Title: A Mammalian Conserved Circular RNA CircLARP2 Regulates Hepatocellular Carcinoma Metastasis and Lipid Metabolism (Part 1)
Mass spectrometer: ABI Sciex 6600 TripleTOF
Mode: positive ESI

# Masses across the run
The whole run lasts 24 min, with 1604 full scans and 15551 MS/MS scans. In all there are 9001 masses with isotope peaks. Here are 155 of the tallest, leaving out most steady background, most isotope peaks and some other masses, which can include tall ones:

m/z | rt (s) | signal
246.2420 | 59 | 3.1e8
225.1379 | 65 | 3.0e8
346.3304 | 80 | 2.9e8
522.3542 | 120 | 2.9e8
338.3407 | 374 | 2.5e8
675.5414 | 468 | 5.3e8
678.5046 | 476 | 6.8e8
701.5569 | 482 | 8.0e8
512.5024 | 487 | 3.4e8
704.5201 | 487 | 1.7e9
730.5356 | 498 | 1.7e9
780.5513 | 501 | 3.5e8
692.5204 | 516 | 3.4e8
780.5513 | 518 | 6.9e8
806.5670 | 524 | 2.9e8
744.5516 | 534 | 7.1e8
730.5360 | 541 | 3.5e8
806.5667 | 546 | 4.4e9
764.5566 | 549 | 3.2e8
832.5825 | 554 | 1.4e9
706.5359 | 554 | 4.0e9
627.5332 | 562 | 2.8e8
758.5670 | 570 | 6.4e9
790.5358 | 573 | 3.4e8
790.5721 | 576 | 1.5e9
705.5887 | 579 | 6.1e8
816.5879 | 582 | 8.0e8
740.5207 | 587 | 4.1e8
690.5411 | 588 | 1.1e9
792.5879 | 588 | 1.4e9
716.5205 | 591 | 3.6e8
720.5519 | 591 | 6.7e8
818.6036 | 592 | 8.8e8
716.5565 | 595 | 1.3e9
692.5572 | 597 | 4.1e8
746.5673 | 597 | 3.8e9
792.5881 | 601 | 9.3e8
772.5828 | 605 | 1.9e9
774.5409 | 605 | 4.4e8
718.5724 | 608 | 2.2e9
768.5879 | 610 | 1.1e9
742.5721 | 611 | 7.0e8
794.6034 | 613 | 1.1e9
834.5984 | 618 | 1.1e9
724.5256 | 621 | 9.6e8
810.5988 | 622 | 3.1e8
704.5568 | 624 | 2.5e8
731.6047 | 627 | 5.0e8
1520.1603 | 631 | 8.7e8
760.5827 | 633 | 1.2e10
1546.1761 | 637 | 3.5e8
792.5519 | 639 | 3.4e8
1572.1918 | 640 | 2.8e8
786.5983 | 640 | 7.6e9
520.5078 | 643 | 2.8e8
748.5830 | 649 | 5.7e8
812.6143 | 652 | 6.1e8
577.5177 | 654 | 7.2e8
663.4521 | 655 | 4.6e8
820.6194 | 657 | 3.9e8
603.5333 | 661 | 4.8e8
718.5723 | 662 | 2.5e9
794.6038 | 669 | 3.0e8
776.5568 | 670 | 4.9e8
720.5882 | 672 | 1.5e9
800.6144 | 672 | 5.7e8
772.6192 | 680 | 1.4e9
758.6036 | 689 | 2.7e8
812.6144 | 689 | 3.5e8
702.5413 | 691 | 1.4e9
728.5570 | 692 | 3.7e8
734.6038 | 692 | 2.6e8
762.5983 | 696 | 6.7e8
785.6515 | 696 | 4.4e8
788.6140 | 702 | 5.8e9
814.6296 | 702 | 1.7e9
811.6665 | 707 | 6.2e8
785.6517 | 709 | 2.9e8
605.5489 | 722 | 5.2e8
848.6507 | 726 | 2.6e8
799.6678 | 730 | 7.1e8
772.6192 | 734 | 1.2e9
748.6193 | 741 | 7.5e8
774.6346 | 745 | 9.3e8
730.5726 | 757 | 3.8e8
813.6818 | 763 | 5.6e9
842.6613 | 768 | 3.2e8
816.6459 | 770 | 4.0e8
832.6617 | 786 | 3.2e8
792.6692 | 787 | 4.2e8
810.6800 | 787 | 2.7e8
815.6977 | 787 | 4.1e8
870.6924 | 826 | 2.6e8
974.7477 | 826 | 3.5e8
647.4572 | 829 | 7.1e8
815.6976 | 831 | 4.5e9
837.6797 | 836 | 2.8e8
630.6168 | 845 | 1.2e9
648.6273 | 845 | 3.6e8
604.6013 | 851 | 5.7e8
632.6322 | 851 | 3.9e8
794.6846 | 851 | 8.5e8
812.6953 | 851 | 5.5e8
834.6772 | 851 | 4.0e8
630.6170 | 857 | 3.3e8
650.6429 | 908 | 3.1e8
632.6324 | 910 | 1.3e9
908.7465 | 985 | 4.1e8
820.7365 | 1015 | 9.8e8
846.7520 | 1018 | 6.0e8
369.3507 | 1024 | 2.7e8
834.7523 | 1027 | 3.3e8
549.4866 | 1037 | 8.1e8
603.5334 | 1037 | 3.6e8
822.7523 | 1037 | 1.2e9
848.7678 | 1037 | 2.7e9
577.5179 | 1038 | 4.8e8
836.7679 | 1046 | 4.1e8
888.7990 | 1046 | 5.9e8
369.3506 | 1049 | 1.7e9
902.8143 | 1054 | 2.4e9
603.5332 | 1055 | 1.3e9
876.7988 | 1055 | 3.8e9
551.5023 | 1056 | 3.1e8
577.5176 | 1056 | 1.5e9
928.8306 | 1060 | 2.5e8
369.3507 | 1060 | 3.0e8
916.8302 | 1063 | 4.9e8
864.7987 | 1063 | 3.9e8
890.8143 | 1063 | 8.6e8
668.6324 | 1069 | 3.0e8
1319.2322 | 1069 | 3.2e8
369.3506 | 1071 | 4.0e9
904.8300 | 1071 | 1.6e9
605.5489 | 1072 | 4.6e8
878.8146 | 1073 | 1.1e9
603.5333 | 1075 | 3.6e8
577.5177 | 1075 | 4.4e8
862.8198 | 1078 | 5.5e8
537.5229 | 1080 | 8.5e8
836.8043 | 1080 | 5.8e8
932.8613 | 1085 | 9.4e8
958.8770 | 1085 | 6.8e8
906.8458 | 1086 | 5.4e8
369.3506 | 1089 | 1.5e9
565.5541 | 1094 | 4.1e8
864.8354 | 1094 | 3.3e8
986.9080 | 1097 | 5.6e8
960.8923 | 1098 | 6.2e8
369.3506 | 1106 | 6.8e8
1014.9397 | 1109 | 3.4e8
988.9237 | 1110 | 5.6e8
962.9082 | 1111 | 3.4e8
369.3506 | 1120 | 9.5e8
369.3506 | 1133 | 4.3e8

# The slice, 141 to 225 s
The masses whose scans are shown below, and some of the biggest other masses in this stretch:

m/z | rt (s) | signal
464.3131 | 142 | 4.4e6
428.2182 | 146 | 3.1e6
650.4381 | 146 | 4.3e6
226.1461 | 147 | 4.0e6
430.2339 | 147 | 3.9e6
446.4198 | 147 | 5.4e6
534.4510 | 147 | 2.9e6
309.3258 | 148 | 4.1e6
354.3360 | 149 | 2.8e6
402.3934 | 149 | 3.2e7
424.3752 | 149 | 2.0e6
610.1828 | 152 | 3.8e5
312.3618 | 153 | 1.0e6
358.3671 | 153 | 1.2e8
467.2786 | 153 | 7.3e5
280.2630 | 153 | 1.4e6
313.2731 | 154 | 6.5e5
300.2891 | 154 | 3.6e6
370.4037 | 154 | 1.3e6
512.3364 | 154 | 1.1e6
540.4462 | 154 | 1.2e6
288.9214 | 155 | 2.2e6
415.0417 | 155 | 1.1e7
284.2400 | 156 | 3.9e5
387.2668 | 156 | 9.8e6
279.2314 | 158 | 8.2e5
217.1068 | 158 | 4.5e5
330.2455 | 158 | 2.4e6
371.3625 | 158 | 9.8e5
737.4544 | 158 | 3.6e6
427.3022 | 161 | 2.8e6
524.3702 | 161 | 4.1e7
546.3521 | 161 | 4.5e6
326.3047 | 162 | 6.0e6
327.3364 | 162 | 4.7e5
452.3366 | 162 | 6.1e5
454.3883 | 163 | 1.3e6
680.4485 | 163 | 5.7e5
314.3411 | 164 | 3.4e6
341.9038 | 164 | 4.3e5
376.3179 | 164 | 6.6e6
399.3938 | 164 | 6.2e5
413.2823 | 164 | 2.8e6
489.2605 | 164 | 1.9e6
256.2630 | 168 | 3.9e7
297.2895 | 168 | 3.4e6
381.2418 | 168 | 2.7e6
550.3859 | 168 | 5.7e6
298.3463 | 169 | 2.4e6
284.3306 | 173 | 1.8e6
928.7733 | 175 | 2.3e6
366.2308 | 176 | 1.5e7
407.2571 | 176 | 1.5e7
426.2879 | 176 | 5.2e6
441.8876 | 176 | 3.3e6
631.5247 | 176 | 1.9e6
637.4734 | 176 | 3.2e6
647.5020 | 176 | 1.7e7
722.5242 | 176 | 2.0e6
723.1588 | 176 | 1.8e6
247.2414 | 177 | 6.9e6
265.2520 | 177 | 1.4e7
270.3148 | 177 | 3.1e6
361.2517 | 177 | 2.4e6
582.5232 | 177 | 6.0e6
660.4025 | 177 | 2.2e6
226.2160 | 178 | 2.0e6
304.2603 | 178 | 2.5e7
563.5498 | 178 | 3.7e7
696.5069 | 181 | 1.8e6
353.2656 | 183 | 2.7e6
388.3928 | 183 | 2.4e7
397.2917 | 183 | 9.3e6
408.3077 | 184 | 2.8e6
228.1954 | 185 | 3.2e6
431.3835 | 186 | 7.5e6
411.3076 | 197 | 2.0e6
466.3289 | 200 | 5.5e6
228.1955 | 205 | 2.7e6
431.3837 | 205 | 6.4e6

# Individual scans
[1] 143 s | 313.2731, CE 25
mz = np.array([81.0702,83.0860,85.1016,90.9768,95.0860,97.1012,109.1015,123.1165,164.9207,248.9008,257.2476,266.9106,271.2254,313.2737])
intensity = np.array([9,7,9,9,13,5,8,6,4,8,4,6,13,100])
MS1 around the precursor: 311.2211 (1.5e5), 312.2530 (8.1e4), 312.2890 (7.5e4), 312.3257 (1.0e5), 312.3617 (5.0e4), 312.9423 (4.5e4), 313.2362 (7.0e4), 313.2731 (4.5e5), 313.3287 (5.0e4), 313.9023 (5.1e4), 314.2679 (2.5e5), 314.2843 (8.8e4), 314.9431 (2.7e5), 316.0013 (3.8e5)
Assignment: Tentatively the lipid MG 16:0 (C19H38O4, [M+H-H2O]+).
Assigned peaks:
- m/z 81.0702 C6H9+
- m/z 83.0860 C6H11+
- m/z 85.1016 C6H13+
- m/z 95.0860 C7H11+
- m/z 97.1012 C7H13+
- m/z 109.1015 C8H13+
- m/z 123.1165 C9H15+ (C10H22O3 lost)
- m/z 257.2476 C16H33O2+ (C3H4O lost)
- m/z 313.2737 C19H37O3+ precursor

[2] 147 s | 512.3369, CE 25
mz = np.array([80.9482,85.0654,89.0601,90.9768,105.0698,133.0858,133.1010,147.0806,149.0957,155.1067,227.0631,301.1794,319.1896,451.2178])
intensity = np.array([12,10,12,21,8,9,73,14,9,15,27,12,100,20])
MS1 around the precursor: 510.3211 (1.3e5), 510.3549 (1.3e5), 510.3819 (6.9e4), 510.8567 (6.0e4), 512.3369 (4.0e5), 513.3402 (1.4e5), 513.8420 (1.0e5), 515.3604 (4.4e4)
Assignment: Small ions: 155.1067 C9H15O2+, 149.0957 C10H13O+, 133.1010 C10H13+, 133.0858 C6H13O3+, 105.0698 C8H9+, 89.0601 C4H9O2+. Candidate ion formulas, none certain: C31H46NO5+, score 0.22. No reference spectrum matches.

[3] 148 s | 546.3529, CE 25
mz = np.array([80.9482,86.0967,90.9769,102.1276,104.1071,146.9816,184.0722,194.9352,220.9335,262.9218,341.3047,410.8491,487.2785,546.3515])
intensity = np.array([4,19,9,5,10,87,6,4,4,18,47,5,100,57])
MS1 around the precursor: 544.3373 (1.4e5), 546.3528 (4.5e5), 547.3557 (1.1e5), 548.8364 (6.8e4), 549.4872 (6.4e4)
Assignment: C26H54NNaO7P+; most likely C26H54NO7P as [M+Na]+. No structure assigned. Class: Glycerophospholipids.
Assigned peaks:
- m/z 86.0967 C5H12N+
- m/z 102.1276 C6H16N+
- m/z 104.1071 C5H14NO+
- m/z 146.9816 C2H5NaO4P+
- m/z 341.3047 C21H41O3+
- m/z 487.2785 C23H45NaO7P+ (C3H9N lost)
- m/z 546.3515 C26H54NNaO7P+ precursor

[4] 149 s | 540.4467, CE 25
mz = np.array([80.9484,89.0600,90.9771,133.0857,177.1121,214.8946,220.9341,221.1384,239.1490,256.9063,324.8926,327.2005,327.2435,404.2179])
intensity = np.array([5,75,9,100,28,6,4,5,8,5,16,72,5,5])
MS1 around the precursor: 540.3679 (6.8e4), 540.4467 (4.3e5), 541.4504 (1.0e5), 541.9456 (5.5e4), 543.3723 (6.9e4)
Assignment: Tentatively CCCCCCCCCCCCCCOCCOCCOCCOCCOCCOCCOCCO or a related isomer (C28H58O8, [M+NH4]+). Class: Organooxygen compounds.
Assigned peaks:
- m/z 239.1490 C10H23O6+

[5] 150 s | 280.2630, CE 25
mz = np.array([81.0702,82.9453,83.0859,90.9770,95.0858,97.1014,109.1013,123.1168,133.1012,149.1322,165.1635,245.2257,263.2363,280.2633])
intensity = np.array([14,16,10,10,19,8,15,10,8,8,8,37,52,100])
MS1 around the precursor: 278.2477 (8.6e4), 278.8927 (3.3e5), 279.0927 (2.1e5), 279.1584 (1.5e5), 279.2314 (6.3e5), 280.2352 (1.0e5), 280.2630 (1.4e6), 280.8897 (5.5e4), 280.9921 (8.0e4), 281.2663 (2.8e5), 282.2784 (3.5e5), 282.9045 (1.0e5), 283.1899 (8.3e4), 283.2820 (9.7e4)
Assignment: Tentatively the lipid FA 18:2 amide (C18H33NO, [M+H]+).
Assigned peaks:
- m/z 81.0702 C6H9+ (C12H25NO lost)
- m/z 83.0859 C6H11+ (C12H23NO lost)
- m/z 95.0858 C7H11+ (C11H23NO lost)
- m/z 97.1014 C7H13+ (C11H21NO lost)
- m/z 109.1013 C8H13+ (C10H21NO lost)
- m/z 123.1168 C9H15+ (C9H19NO lost)
- m/z 133.1012 C10H13+
- m/z 149.1322 C11H17+ (C7H17NO lost)
- m/z 165.1635 C12H21+ (C6H13NO lost)
- m/z 245.2257 C18H29+ (H2O + NH3 lost)
- m/z 263.2363 C18H31O+ (NH3 lost)
- m/z 280.2633 C18H34NO+ precursor

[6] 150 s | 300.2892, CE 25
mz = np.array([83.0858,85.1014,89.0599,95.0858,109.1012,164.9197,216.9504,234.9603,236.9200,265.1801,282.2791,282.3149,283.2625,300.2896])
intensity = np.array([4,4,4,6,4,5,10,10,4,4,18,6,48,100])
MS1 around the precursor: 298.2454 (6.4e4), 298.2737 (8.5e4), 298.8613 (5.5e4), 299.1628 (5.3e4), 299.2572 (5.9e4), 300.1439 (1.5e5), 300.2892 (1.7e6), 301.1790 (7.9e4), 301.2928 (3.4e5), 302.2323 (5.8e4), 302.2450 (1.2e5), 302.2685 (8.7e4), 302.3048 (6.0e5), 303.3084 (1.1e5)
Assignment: Likely Palmitoylethanolamide, CCCCCCCCCCCCCCCC(=O)NCCO or a close isomer (C18H37NO2, [M+H]+). Class: Organonitrogen compounds.
Assigned peaks:
- m/z 83.0858 C6H11+
- m/z 85.1014 C6H13+
- m/z 95.0858 C7H11+
- m/z 109.1012 C8H13+
- m/z 282.2791 C18H36NO+ (H2O lost)
- m/z 283.2625 C18H35O2+ (NH3 lost)
- m/z 300.2896 C18H38NO2+ precursor
Structure candidates for C18H37NO2 [M+H]+, most likely first:
- Palmitoylethanolamide, CCCCCCCCCCCCCCCC(=O)NCCO (31%)
- N-(3-hydroxypropyl)pentadecanamide, CCCCCCCCCCCCCCC(=O)NCCCO (4%)
- other (65%)

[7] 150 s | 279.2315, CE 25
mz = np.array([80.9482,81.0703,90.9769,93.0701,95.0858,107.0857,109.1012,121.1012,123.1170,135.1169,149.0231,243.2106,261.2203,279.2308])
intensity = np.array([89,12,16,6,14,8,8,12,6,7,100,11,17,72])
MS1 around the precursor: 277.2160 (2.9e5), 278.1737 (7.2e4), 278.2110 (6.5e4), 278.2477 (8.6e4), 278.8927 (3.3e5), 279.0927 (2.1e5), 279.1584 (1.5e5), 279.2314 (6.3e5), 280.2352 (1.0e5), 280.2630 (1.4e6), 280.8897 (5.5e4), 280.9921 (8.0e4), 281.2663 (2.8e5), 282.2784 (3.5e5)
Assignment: Ion formula C18H31O2+; adduct and structure open. The spectrum may be mixed.

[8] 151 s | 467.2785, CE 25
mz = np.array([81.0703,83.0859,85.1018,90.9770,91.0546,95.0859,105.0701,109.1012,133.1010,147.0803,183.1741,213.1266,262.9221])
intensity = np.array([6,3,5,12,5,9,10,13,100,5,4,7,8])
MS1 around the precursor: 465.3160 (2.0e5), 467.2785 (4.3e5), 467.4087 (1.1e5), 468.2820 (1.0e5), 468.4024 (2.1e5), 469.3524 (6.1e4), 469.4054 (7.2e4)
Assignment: Candidate ion formulas, none certain: C29H39O5+, score 0.60. The first would be C29H38O5 as [M+H]+. If C29H39O5+: fragments: 213.1266 C15H17O+, 147.0803 C10H11O+, 133.1010 C10H13+, 109.1012 C8H13+, 105.0701 C8H9+, 95.0859 C7H11+, 91.0546 C7H7+, 85.1018 C6H13+, 81.0703 C6H9+. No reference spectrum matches.

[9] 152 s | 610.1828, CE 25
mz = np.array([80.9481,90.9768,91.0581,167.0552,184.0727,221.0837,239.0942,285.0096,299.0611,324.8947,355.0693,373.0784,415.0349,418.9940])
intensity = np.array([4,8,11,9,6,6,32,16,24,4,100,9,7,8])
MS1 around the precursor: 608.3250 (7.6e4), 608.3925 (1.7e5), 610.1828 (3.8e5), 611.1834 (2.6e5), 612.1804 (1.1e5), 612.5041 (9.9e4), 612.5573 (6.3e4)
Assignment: Reads as siloxane background ion.

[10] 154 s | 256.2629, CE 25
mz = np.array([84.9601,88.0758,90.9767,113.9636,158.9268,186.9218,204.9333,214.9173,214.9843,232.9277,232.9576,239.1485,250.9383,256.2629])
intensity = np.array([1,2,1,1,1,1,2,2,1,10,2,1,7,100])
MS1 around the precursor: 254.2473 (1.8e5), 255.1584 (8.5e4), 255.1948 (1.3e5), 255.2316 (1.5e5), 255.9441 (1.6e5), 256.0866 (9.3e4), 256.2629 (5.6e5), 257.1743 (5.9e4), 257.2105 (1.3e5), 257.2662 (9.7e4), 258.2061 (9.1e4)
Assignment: Ion formula C16H34NO+; adduct and structure open. This scan alone may not settle the call.

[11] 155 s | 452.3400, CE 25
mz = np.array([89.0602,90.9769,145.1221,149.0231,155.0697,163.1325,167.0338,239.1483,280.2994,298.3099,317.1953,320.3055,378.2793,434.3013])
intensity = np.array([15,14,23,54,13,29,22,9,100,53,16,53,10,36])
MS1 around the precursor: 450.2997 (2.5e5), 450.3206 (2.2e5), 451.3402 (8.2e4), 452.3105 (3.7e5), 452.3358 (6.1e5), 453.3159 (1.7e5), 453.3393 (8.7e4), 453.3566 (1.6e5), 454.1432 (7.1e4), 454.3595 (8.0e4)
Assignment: Small ions: 163.1325 C8H19O3+, 149.0231 C8H5O3+, 145.1221 C8H17O2+, 89.0602 C4H9O2+. No formula scored well. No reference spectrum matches.

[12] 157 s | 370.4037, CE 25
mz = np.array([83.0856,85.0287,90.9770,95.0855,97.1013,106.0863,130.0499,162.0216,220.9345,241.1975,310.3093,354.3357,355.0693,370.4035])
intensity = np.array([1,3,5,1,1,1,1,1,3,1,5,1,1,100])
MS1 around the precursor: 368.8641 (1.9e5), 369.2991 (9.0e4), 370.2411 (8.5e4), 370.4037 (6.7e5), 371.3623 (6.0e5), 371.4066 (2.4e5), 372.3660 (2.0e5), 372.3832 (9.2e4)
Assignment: Small ions: 130.0499 C5H8NO3+, 106.0863 C4H12NO2+, 97.1013 C7H13+, 95.0855 C7H11+, 85.0287 C4H5O2+, 83.0856 C6H11+. No formula scored well. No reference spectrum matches.

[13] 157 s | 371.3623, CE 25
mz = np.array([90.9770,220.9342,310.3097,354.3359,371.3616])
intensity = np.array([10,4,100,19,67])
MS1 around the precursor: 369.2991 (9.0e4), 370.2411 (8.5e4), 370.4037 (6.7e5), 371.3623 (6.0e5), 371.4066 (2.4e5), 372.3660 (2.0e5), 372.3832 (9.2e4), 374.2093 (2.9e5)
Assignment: C22H47N2O2+; most likely C22H46N2O2 as [M+H]+. No structure assigned.
Assigned peaks:
- m/z 310.3097 C20H40NO+ (C2H7NO lost)
- m/z 354.3359 C22H44NO2+ (NH3 lost)
- m/z 371.3616 C22H47N2O2+ precursor
Structure candidates for C22H46N2O2 [M+H]+, most likely first:
- N-[2-(2-hydroxyethylamino)ethyl]octadecanamide, CCCCCCCCCCCCCCCCCC(=O)NCCNCCO (43%)
- N-(2-aminoethyl)-N-(2-hydroxyethyl)octadecanamide, CCCCCCCCCCCCCCCCCC(=O)N(CCN)CCO (16%)
- other (41%)

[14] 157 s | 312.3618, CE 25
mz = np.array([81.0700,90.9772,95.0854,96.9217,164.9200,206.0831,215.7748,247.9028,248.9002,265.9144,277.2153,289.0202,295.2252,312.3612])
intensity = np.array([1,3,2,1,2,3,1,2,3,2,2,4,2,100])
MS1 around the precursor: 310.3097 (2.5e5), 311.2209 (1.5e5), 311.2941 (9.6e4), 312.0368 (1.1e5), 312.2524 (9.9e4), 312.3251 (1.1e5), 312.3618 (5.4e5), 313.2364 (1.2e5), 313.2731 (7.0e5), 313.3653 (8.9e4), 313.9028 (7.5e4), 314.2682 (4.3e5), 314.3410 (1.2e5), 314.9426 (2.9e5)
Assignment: Small ions: 95.0854 C7H11+, 81.0700 C6H9+. No formula scored well. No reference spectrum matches.

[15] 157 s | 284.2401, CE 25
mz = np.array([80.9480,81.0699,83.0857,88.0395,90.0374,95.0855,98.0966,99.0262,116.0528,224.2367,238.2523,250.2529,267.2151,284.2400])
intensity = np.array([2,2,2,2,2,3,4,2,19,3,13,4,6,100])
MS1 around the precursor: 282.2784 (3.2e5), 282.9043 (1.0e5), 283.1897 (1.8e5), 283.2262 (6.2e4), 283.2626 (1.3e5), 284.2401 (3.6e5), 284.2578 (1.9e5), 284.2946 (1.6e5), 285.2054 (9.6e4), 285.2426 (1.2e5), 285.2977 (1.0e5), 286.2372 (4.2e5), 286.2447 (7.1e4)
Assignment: Ion formula C17H34NS+; adduct and structure open.
Assigned peaks:
- m/z 81.0699 C6H9+
- m/z 83.0857 C6H11+
- m/z 90.0374 C3H8NS+ (C14H26 lost)
- m/z 95.0855 C7H11+ (C10H23NS lost)
- m/z 98.0966 C6H12N+ (C11H22S lost)
- m/z 99.0262 C5H7S+ (C12H27N lost)
- m/z 116.0528 C5H10NS+ (C12H24 lost)
- m/z 224.2367 C15H30N+ (C2H4S lost)
- m/z 238.2523 C16H32N+ (CH2S lost)
- m/z 250.2529 C17H32N+ (H2S lost)
- m/z 267.2151 C17H31S+ (NH3 lost)
- m/z 284.2400 C17H34NS+ precursor

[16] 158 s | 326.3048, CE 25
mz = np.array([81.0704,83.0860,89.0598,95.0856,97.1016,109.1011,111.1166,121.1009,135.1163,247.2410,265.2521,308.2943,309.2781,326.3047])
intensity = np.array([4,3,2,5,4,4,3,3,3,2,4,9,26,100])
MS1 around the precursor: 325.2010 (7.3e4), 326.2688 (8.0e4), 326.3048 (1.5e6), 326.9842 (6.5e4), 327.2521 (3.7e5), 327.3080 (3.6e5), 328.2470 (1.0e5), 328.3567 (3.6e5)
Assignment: Tentatively the lipid NAE 18:1 (C20H39NO2, [M+H]+).
Assigned peaks:
- m/z 81.0704 C6H9+
- m/z 83.0860 C6H11+
- m/z 95.0856 C7H11+
- m/z 97.1016 C7H13+
- m/z 109.1011 C8H13+
- m/z 111.1166 C8H15+
- m/z 121.1009 C9H13+
- m/z 135.1163 C10H15+
- m/z 265.2521 C18H33O+ (C2H7NO lost)
- m/z 308.2943 C20H38NO+ (H2O lost)
- m/z 309.2781 C20H37O2+ (NH3 lost)
- m/z 326.3047 C20H40NO2+ precursor

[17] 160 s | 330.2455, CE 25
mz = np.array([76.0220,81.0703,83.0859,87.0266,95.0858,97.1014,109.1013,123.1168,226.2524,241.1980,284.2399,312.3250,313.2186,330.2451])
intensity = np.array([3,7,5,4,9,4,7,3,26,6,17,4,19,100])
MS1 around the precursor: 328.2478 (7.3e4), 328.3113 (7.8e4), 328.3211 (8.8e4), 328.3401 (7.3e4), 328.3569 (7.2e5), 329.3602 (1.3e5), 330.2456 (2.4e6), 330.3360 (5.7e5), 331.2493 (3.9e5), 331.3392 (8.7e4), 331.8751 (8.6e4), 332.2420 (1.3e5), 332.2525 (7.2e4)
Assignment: C18H36NO2S+; most likely C18H35NO2S as [M+H]+. No structure assigned. Class: Carboxylic acids and derivatives.
Assigned peaks:
- m/z 76.0220 C2H6NS+
- m/z 81.0703 C6H9+
- m/z 83.0859 C6H11+
- m/z 87.0266 C4H7S+
- m/z 95.0858 C7H11+
- m/z 97.1014 C7H13+
- m/z 109.1013 C8H13+
- m/z 123.1168 C9H15+
- m/z 226.2524 C15H32N+ (C3H4O2S lost)
- m/z 241.1980 C15H29S+ (C3H7NO2 lost)
- m/z 284.2399 C17H34NS+ (CH2O2 lost)
- m/z 330.2451 C18H36NO2S+ precursor
Structure candidates for C18H35NO2S [M+H]+, most likely first:
- CCCCCCCCCCCCCCC1NC(C(=O)O)CS1 (in silico) (20%)
- other (80%)

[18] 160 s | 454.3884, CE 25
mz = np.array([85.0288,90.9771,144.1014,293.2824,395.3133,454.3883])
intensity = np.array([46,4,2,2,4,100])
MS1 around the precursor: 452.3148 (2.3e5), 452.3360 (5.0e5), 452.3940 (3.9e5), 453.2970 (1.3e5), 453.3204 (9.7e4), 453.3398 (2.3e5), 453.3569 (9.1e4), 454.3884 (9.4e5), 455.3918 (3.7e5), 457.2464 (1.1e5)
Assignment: C27H52NO4+; most likely C27H52NO4 as [M]+. No structure assigned. Class: Fatty Acyls.
Assigned peaks:
- m/z 85.0288 C4H5O2+
- m/z 144.1014 C7H14NO2+
- m/z 454.3883 C27H52NO4+ precursor

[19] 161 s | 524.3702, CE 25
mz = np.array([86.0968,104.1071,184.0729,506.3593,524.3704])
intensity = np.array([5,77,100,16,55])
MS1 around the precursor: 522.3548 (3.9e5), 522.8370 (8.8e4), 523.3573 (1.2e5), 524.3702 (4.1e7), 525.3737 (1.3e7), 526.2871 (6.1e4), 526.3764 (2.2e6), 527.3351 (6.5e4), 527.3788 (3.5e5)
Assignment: This mass peaks at the same time as that of scan 3, and the two masses fit one molecule, C26H54NO7P, as [M+Na]+ there and [M+H]+ here. Lipid: LPC 18:0 (C26H54NO7P, [M+H]+).
Assigned peaks:
- m/z 86.0968 C5H12N+
- m/z 104.1071 C5H14NO+
- m/z 184.0729 C5H15NO4P+
- m/z 506.3593 C26H53NO6P+ (H2O lost)
- m/z 524.3704 C26H55NO7P+ precursor

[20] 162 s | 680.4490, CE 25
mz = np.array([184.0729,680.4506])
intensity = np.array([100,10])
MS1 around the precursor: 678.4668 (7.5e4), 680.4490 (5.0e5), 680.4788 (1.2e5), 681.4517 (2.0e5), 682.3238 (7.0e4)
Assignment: Ion formula C34H67NO10P+; adduct and structure open.
Assigned peaks:
- m/z 184.0729 C5H15NO4P+
- m/z 680.4506 C34H67NO10P+ precursor

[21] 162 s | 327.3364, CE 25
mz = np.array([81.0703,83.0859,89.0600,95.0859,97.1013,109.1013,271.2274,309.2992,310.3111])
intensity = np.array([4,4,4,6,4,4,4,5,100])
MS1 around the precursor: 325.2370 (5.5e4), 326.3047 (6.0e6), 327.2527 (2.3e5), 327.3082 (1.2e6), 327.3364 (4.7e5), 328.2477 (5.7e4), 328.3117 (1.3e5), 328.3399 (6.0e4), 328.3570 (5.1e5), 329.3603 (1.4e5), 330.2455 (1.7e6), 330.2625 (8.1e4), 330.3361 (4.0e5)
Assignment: C20H43N2O+; most likely C20H42N2O as [M+H]+. No structure assigned. Class: Fatty Acyls.
Assigned peaks:
- m/z 81.0703 C6H9+
- m/z 83.0859 C6H11+
- m/z 95.0859 C7H11+
- m/z 97.1013 C7H13+
- m/z 310.3111 C20H40NO+ (NH3 lost)

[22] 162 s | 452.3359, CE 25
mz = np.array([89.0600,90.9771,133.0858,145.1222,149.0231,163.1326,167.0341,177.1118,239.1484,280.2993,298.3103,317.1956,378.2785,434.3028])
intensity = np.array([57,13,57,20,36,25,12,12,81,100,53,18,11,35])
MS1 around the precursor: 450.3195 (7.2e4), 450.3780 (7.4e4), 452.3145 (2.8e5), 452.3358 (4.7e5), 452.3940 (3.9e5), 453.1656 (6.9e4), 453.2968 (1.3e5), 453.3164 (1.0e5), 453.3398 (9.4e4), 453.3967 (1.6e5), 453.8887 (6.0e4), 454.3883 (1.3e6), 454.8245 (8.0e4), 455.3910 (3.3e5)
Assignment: Best ion formula, uncertain: C26H46NO5+. This spectrum alone may not be enough to confirm it. The spectrum may be mixed.
Assigned peaks:
- m/z 145.1222 C8H17O2+
- m/z 149.0231 C8H5O3+
- m/z 163.1326 C8H19O3+
- m/z 167.0341 C8H7O4+
- m/z 280.2993 C19H38N+ (C7H8O5 lost)
- m/z 298.3103 C19H40NO+ (C7H6O4 lost)
- m/z 434.3028 C26H42O5+•

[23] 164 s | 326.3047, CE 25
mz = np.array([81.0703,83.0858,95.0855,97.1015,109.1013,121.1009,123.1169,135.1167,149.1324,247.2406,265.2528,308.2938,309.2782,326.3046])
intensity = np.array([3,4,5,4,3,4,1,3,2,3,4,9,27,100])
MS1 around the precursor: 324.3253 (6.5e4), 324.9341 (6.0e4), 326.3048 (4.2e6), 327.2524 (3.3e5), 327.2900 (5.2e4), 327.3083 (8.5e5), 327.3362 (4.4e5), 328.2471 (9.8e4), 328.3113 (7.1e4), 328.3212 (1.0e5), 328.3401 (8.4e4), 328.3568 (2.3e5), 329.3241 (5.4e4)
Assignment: Ion formula C20H40NO2+; adduct and structure open.
Assigned peaks:
- m/z 81.0703 C6H9+
- m/z 83.0858 C6H11+
- m/z 95.0855 C7H11+
- m/z 97.1015 C7H13+
- m/z 109.1013 C8H13+
- m/z 121.1009 C9H13+
- m/z 123.1169 C9H15+
- m/z 135.1167 C10H15+
- m/z 149.1324 C11H17+
- m/z 265.2528 C18H33O+ (C2H7NO lost)
- m/z 309.2782 C20H37O2+ (NH3 lost)
- m/z 326.3046 C20H40NO2+ precursor

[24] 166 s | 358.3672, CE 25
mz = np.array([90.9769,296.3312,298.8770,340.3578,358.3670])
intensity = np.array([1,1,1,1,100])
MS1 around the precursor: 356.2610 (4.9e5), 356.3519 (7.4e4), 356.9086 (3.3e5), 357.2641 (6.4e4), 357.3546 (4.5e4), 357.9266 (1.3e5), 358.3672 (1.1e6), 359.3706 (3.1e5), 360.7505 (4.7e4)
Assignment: Best ion formula, uncertain: C22H48NO2+.

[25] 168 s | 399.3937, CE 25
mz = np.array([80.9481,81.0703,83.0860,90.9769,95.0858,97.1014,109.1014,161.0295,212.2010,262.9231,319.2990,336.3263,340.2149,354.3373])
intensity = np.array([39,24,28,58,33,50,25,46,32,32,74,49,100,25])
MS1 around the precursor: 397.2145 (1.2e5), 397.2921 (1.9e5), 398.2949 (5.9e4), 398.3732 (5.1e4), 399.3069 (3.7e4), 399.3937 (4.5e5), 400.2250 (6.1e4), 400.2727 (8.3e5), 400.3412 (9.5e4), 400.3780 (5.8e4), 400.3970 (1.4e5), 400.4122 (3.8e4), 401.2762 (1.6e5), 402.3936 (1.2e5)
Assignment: Best ion formula, uncertain: C24H51N2O2+. This ion alone may not settle the call.

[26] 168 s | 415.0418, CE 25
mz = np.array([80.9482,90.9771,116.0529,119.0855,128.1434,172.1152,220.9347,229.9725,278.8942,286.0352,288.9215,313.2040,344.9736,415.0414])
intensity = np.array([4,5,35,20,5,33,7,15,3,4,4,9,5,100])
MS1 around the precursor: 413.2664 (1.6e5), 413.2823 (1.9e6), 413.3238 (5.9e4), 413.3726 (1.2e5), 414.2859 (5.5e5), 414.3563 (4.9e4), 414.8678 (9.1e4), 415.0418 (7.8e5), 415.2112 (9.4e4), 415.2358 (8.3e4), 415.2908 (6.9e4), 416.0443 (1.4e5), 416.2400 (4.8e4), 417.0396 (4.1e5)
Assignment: Small ions: 128.1434 C8H18N+, 119.0855 C9H11+. No formula scored well. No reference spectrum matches.

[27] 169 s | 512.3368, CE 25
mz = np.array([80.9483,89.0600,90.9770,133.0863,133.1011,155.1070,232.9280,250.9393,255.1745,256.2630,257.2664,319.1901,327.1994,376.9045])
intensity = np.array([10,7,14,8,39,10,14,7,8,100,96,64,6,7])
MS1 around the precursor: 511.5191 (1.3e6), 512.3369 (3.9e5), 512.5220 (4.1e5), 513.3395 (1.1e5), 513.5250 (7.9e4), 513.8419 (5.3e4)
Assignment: Small ions: 155.1070 C9H15O2+, 133.1011 C10H13+, 133.0863 C6H13O3+, 89.0600 C4H9O2+. No formula scored well. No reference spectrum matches. The spectrum may be mixed.

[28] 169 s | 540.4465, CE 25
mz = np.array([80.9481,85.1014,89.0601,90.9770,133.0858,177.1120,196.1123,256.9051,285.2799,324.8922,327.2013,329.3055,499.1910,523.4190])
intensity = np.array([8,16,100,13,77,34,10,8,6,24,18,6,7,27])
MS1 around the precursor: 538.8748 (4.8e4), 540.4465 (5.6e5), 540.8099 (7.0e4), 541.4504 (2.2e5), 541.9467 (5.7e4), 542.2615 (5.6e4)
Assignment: Tentatively CCCCCCCCCCCCCCOCCOCCOCCOCCOCCOCCOCCO or a related isomer (C28H58O8, [M+NH4]+). Class: Organooxygen compounds.
Assigned peaks:
- m/z 85.1014 C6H13+
- m/z 285.2799 C18H37O2+
- m/z 327.2013 C14H31O8+

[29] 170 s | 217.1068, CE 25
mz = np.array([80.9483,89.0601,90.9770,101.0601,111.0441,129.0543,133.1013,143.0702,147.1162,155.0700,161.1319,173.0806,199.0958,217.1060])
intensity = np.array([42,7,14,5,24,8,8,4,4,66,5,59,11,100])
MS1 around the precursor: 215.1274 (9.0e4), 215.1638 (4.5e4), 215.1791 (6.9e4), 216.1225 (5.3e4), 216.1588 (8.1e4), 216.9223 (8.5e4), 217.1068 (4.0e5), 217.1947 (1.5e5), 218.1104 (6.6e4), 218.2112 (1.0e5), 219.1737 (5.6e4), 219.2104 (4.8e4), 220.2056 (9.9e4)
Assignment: C10H17O5+; most likely C10H16O5 as [M+H]+. No structure assigned.
Assigned peaks:
- m/z 89.0601 C4H9O2+ (C6H8O3 lost)
- m/z 101.0601 C5H9O2+ (C5H8O3 lost)
- m/z 111.0441 C6H7O2+ (C4H10O3 lost)
- m/z 129.0543 C6H9O3+ (C4H8O2 lost)
- m/z 143.0702 C7H11O3+ (C3H6O2 lost)
- m/z 155.0700 C8H11O3+ (C2H6O2 lost)
- m/z 173.0806 C8H13O4+ (C2H4O lost)
- m/z 199.0958 C10H15O4+ (H2O lost)
- m/z 217.1060 C10H17O5+ precursor
Structure candidates, most likely first:
- Lactone G (AA-DEG), O=C1CCCCC(=O)OCCOCCO1 as [M+H]+ (29%)
- bis(2-hydroxyethyl) hexanedioate, O=C(CCCCC(=O)OCCO)OCCO as [M+H-H2O]+ (5%)
- other (66%)

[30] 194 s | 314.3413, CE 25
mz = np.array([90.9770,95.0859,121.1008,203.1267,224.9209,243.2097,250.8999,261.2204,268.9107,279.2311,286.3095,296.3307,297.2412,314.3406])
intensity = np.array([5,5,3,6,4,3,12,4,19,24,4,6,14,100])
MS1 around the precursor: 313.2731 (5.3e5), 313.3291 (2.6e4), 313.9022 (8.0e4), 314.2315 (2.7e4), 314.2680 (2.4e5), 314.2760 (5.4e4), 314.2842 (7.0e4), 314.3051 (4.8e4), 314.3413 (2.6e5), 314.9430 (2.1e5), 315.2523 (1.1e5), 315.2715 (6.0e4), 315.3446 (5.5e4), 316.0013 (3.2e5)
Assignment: Best ion formula, uncertain: C20H44NO+. This spectrum alone may not be enough to confirm it. The spectrum may be mixed.

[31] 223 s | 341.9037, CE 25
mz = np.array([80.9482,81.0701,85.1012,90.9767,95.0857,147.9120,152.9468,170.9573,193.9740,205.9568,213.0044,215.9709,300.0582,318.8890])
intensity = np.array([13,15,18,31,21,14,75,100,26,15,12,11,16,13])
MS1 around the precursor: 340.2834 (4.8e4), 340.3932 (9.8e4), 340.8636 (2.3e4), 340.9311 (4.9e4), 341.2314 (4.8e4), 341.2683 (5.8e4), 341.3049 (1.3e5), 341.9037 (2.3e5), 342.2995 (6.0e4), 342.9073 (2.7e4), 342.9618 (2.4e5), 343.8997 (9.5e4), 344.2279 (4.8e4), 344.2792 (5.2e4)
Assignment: Reads as inorganic or metal-containing ion.

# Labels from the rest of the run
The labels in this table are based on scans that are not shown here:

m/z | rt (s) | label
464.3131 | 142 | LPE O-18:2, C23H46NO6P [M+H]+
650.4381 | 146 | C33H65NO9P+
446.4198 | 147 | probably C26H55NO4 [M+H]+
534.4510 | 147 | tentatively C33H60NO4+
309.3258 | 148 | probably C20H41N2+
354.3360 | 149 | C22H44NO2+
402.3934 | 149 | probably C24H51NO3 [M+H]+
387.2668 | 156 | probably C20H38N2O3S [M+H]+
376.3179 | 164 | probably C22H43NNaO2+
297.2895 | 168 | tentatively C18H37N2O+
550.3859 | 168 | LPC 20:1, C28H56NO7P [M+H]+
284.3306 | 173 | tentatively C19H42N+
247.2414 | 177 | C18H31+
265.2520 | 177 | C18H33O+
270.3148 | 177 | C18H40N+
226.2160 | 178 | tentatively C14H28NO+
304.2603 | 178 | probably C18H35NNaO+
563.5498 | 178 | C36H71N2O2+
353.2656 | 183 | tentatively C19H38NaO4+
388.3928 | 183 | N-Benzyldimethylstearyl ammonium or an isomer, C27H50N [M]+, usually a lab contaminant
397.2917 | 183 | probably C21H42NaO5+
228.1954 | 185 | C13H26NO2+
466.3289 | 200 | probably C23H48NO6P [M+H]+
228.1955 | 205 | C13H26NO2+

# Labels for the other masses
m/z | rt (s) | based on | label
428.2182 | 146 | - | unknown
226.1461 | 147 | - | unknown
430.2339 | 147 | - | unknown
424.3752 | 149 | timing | probably [M+Na]+ of the molecule that gives 402.3934 (C24H51NO3)
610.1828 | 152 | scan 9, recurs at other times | probably a siloxane background ion (perhaps background, or a peak's tail)
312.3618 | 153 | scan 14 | unknown
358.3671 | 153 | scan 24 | tentatively C22H48NO2+
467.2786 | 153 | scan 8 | unknown
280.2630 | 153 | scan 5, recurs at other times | tentatively FA 18:2 amide, C18H33NO [M+H]+ (perhaps background, or a peak's tail)
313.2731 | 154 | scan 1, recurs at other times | tentatively MG 16:0, C19H38O4 [M+H-H2O]+ (perhaps background, or a peak's tail)
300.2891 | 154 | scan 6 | likely Palmitoylethanolamide or an isomer, C18H37NO2 [M+H]+
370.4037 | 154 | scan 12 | unknown
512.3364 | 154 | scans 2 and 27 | unknown
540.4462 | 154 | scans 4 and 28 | tentatively CCCCCCCCCCCCCCOCCOCCOCCOCCOCCOCCOCCO or an isomer, C28H58O8 [M+NH4]+, usually a lab contaminant
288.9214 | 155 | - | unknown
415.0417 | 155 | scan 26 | unknown
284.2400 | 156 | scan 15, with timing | C17H34NS+, probably an in-source fragment of the molecule that gives 330.2455 (C18H35NO2S)
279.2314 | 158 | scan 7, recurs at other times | probably C18H31O2+ (the spectrum may be mixed) (perhaps background, or a peak's tail)
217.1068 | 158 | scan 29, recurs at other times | probably C10H16O5 [M+H]+ (perhaps background, or a peak's tail)
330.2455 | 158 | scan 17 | probably C18H35NO2S [M+H]+
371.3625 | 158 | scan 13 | probably C22H46N2O2 [M+H]+
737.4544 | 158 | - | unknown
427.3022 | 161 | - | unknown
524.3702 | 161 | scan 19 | LPC 18:0, C26H54NO7P [M+H]+
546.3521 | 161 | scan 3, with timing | probably [M+Na]+ of the molecule that gives 524.3702 (LPC 18:0)
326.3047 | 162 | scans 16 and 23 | tentatively NAE 18:1, C20H39NO2 [M+H]+
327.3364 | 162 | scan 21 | probably C20H42N2O [M+H]+
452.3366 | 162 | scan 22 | tentatively C26H46NO5+ (the spectrum may be mixed)
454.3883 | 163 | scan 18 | probably C27H52NO4 [M]+
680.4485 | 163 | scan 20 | C34H67NO10P+
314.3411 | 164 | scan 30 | tentatively C20H44NO+ (the spectrum may be mixed)
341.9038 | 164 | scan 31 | probably an inorganic or metal-containing ion
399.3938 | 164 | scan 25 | tentatively C24H51N2O2+
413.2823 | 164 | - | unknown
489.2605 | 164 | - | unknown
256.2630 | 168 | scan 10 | probably C16H34NO+
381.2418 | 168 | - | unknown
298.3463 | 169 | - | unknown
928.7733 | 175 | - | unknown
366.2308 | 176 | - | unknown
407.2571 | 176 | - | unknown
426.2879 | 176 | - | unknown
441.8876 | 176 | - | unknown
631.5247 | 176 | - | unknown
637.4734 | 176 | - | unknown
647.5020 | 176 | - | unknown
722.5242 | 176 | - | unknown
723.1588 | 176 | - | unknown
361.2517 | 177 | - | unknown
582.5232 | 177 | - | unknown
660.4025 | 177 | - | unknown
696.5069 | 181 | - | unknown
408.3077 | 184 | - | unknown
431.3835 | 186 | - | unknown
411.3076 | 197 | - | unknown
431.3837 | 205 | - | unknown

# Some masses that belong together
- At 149 s, 2 masses probably come from one molecule, C24H51NO3: 402.3934 [M+H]+ and 424.3752 [M+Na]+.
- At 158 s, 2 masses probably come from one molecule, C18H35NO2S: 330.2455 [M+H]+ and 284.2400 fragment.
- At 161 s, 2 masses probably come from one molecule, LPC 18:0 (C26H54NO7P): 524.3702 [M+H]+ and 546.3521 [M+Na]+.